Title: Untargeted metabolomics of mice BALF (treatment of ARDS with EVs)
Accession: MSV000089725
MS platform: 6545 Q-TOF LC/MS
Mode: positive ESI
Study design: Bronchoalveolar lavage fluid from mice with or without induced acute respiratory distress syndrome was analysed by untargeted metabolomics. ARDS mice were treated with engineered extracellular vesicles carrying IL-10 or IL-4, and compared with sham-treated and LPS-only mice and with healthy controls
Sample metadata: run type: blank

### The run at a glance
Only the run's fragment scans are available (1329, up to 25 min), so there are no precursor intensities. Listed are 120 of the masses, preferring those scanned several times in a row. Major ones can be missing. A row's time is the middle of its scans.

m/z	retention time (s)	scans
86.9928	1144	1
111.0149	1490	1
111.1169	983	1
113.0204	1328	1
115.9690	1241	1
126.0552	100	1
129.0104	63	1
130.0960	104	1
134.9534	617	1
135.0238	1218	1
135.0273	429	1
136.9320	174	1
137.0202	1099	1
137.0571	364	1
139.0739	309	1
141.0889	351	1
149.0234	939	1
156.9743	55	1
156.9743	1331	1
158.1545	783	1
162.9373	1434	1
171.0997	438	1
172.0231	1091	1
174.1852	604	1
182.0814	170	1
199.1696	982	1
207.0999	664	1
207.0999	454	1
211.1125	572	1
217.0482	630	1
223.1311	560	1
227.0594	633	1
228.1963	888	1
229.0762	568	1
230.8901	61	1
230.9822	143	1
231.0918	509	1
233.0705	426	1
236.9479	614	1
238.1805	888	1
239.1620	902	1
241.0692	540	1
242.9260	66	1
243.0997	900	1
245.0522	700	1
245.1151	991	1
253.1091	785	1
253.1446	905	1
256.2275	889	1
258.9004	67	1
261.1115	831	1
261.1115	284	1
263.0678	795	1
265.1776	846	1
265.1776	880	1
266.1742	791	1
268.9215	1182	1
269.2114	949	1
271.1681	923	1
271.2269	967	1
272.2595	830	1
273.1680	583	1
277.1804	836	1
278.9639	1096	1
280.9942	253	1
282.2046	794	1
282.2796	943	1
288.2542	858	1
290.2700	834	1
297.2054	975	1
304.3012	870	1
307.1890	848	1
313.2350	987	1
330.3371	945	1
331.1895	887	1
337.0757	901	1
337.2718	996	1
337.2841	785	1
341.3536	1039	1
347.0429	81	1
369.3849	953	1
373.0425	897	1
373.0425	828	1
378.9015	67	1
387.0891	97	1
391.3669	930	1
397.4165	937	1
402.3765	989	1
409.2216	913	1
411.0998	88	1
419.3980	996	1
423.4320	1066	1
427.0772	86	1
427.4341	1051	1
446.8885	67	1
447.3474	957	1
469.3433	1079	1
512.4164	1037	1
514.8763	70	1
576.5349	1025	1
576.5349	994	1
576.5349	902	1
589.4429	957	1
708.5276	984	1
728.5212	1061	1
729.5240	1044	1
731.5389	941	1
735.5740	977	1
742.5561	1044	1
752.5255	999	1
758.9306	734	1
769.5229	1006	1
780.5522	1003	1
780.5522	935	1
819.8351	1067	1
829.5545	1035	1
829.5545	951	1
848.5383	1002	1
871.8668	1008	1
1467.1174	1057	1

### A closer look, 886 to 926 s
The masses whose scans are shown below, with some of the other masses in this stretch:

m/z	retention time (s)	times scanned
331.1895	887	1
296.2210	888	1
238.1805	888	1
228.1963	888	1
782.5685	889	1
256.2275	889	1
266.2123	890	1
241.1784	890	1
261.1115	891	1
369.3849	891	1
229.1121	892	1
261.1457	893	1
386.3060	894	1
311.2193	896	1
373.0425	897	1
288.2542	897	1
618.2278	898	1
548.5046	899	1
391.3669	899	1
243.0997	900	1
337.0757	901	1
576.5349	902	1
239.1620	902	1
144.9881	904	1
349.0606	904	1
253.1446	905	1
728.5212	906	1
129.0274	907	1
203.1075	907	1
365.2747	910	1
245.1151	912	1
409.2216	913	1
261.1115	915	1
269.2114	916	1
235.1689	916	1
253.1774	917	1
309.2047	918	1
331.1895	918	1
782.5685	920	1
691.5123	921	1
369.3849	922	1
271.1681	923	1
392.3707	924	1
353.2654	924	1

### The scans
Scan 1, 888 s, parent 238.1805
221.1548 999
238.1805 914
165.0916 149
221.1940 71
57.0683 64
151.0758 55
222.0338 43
Ion formula probably C14H24NO2+. The call may need more than this one scan.
Peak assignments:
- 151.0758 = C9H11O2+ (loss of C5H13N)
- 165.0916 = C10H13O2+ (loss of C4H11N)
- 221.1548 = C14H21O2+ (loss of NH3)
- 238.1805 = C14H24NO2+ precursor

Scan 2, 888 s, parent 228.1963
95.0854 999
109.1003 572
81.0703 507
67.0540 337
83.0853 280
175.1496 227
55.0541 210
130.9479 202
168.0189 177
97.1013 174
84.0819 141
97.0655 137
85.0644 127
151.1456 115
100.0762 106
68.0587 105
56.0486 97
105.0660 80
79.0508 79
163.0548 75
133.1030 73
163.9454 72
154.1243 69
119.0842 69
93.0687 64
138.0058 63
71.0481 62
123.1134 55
Ion formula C13H26NO2+; adduct and structure open.
Peak assignments:
- 55.0541 = C4H7+
- 56.0486 = C3H6N+
- 67.0540 = C5H7+
- 71.0481 = C4H7O+
- 81.0703 = C6H9+
- 83.0853 = C6H11+
- 84.0819 = C5H10N+
- 85.0644 = C5H9O+
- 95.0854 = C7H11+
- 97.0655 = C6H9O+
- 97.1013 = C7H13+
- 100.0762 = C5H10NO+
- 109.1003 = C8H13+
- 175.1496 = C13H19+ (loss of 2 H2O + NH3)

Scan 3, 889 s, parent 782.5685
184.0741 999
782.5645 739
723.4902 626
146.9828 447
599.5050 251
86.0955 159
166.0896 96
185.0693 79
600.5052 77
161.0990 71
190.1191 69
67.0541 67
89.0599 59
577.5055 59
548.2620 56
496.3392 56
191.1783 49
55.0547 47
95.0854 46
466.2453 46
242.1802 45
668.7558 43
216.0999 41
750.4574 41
Ion formula probably C42H82NNaO8P+. The call may need more than this one scan.
Peak assignments:
- 55.0547 = C4H7+
- 67.0541 = C5H7+
- 86.0955 = C5H12N+
- 95.0854 = C7H11+
- 146.9828 = C2H5NaO4P+
- 190.1191 = C10H17NNaO+
- 496.3392 = C24H51NO7P+
- 723.4902 = C39H73NaO8P+ (loss of C3H9N)
- 782.5645 = C42H82NNaO8P+ precursor

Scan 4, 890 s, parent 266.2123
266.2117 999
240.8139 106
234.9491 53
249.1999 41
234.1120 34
Ion formula probably C16H28NO2+.

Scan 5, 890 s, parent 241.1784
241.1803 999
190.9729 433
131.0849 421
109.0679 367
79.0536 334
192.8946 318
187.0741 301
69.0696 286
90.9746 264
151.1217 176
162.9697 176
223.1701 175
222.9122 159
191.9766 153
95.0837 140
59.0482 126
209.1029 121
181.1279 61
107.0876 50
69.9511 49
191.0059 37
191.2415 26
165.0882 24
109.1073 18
Formula: undetermined. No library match.

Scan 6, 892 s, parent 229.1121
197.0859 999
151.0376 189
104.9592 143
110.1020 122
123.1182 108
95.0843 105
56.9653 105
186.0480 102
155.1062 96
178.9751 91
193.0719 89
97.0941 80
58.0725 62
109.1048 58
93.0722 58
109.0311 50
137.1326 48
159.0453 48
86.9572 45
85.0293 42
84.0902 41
Losses from the precursor: CH4O to 197.0859. Formula: undetermined. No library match.

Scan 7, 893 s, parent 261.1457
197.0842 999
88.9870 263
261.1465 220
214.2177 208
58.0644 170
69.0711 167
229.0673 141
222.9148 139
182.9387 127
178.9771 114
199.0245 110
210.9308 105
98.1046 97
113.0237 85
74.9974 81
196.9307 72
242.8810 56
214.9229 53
Losses from the precursor: C8H13NO5 to 58.0644. Formula: undetermined. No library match.

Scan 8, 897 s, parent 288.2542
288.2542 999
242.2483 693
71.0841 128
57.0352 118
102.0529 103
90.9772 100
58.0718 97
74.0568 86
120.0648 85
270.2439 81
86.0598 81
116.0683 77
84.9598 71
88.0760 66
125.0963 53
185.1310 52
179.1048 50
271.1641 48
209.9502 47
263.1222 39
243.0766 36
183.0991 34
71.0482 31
Likely formula C16H33NO3 ([M+H]+, ion C16H34NO3+). Likely class: Carboxylic acids and derivatives.
Peak assignments:
- 71.0482 = C4H7O+
- 86.0598 = C4H8NO+
- 88.0760 = C4H10NO+
- 120.0648 = C4H10NO3+
- 125.0963 = C8H13O+
- 242.2483 = C15H32NO+ (loss of CH2O2)
- 270.2439 = C16H32NO2+ (loss of H2O)
- 288.2542 = C16H34NO3+ precursor

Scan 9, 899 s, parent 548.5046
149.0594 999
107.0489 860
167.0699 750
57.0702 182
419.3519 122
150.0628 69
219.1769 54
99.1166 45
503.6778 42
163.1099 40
Irganox 1076, CCCCCCCCCCCCCCCCCCOC(=O)CCc1cc(C(C)(C)C)c(O)c(C(C)(C)C)c1 or a close isomer (C35H62O3, [M+NH4]+). Likely class: Fatty Acyls.
Chance of each structure for C35H62O3 [M+NH4]+:
- 0.40 Irganox 1076, CCCCCCCCCCCCCCCCCCOC(=O)CCc1cc(C(C)(C)C)c(O)c(C(C)(C)C)c1
- 0.60 other
Peak assignments:
- 57.0702 = C4H9+
- 99.1166 = C7H15+
- 107.0489 = C7H7O+
- 149.0594 = C9H9O2+
- 167.0699 = C9H11O3+
- 419.3519 = C27H47O3+

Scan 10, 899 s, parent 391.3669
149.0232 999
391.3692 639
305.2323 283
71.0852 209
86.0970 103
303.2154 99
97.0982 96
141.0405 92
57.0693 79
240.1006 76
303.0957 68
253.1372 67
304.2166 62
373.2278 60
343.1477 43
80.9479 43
Ion formula probably C23H48N2NaO+. Another ion of the same compound would help confirm this.

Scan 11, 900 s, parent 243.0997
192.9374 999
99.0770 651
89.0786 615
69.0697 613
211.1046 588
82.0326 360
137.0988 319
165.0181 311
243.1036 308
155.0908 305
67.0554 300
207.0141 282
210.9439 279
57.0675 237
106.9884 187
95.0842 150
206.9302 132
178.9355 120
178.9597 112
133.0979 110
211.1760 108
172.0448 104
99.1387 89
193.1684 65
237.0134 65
Formula: undetermined. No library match.

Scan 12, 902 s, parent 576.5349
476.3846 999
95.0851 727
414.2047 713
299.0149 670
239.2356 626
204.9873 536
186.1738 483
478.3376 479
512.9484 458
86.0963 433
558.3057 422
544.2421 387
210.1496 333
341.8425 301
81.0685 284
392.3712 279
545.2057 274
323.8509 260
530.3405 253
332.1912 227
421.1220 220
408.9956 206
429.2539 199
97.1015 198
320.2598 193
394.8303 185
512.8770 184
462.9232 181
Formula: undetermined. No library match.

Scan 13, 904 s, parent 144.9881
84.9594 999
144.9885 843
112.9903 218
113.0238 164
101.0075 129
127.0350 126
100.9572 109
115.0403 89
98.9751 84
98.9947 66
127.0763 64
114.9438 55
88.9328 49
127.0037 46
Formula: undetermined. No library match.

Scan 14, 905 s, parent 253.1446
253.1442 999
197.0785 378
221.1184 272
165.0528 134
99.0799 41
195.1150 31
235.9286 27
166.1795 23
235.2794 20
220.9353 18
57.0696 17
Ion formula C14H21O4+; adduct and structure open. This scan alone may not settle the call.

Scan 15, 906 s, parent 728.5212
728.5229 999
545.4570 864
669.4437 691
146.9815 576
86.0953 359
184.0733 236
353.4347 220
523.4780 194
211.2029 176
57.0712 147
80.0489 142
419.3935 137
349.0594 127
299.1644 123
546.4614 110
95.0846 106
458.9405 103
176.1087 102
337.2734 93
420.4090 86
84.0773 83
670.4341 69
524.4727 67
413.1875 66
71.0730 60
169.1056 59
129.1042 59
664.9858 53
Likely formula C38H76NO8P ([M+Na]+, ion C38H76NNaO8P+). Likely class: Glycerophospholipids.
Peak assignments:
- 57.0712 = C4H9+
- 80.0489 = C5H6N+
- 86.0953 = C5H12N+
- 146.9815 = C2H5NaO4P+
- 176.1087 = C11H14NO+
- 669.4437 = C35H67NaO8P+ (loss of C3H9N)
- 728.5229 = C38H76NNaO8P+ precursor

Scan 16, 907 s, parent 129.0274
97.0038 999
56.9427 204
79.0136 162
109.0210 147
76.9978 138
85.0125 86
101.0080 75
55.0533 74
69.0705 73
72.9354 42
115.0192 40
Losses from the precursor: HF to 109.0210. Formula: undetermined. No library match.

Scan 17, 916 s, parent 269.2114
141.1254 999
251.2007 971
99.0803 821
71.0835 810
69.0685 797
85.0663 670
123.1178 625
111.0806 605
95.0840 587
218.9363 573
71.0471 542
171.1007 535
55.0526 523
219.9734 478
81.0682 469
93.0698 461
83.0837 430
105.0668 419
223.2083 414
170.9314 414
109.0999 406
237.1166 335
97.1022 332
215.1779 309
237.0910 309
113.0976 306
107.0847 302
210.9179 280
Ion formula probably C16H29O3+.

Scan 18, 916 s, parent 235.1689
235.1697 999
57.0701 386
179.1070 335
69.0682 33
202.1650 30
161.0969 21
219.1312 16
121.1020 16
Likely 3,5-Ditert-butyl-4-hydroxybenzaldehyde, CC(C)(C)c1cc(C=O)cc(C(C)(C)C)c1O (C15H22O2, [M+H]+).
Chance of each structure for C15H22O2 [M+H]+:
- 0.87 3,5-Ditert-butyl-4-hydroxybenzaldehyde, CC(C)(C)c1cc(C=O)cc(C(C)(C)C)c1O
- 0.06 3,5-Di-tert-butylsalicylaldehyde, CC(C)(C)c1cc(C=O)c(O)c(C(C)(C)C)c1
- 0.07 other
Peak assignments:
- 57.0701 = C4H9+ from *C(C)(C)C
- 121.1020 = C9H13+
- 161.0969 = C11H13O+ (loss of C4H10O)
- 179.1070 = C11H15O2+ from *c1cc(C=O)cc(C(C)(C)C)c1O
- 235.1697 = C15H23O2+ precursor

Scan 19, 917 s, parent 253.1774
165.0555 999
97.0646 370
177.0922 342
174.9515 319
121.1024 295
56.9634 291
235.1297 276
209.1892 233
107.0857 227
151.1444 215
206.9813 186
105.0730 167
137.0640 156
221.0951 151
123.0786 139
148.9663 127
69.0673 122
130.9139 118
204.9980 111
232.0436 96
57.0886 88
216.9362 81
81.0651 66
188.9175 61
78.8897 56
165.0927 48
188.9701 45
Formula: undetermined. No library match.

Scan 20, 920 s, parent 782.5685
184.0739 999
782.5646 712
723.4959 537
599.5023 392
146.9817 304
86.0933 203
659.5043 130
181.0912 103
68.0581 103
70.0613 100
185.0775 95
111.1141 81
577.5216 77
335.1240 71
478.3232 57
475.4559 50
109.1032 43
Ion formula C42H82NNaO8P+; adduct and structure open. Likely class: Glycerophospholipids.
Peak assignments:
- 146.9817 = C2H5NaO4P+
- 723.4959 = C39H73NaO8P+ (loss of C3H9N)
- 782.5646 = C42H82NNaO8P+ precursor

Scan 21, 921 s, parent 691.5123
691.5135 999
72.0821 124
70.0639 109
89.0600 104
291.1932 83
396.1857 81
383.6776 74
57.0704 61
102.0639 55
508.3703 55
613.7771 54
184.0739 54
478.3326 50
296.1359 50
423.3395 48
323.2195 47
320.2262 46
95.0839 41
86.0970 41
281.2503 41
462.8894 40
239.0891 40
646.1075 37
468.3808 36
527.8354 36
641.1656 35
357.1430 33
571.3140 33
Formula: undetermined. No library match.

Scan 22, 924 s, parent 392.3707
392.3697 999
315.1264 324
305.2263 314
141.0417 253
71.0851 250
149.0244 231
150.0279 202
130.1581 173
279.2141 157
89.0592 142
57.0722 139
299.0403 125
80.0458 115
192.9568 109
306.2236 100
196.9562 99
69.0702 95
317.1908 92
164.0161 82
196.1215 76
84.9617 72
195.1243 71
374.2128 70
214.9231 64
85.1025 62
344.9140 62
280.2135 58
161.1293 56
Formula: undetermined. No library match.

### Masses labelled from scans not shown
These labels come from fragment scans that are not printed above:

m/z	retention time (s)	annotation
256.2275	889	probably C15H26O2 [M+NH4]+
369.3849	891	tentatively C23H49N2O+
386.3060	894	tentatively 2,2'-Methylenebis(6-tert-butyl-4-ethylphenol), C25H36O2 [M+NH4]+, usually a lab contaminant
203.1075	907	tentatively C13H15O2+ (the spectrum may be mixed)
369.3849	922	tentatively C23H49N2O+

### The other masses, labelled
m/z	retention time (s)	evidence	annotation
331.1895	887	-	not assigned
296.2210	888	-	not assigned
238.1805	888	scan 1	tentatively C14H24NO2+
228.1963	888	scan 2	C13H26NO2+
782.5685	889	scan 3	tentatively C42H82NNaO8P+
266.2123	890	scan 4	tentatively C16H28NO2+
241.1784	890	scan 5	not assigned
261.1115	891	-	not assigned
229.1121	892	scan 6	not assigned
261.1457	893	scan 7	not assigned
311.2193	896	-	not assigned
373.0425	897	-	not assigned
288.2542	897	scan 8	probably C16H33NO3 [M+H]+
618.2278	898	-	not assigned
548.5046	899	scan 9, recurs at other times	Irganox 1076 or an isomer, C35H62O3 [M+NH4]+, usually a lab contaminant (perhaps background, or a peak's tail)
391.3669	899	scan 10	tentatively C23H48N2NaO+
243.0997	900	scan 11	not assigned
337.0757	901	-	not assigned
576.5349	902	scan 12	not assigned
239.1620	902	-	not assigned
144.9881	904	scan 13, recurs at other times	not assigned (perhaps background, or a peak's tail)
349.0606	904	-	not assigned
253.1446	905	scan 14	probably C14H21O4+
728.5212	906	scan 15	probably C38H76NO8P [M+Na]+
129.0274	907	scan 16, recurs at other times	not assigned (perhaps background, or a peak's tail)
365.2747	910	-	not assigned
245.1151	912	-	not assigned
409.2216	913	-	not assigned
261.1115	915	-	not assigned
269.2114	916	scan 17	tentatively C16H29O3+
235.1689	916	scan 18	likely 3,5-Ditert-butyl-4-hydroxybenzaldehyde, C15H22O2 [M+H]+, usually a lab contaminant
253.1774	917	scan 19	not assigned
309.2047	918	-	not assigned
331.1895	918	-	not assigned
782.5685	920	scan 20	C42H82NNaO8P+
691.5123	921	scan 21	not assigned
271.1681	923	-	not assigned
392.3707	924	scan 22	not assigned
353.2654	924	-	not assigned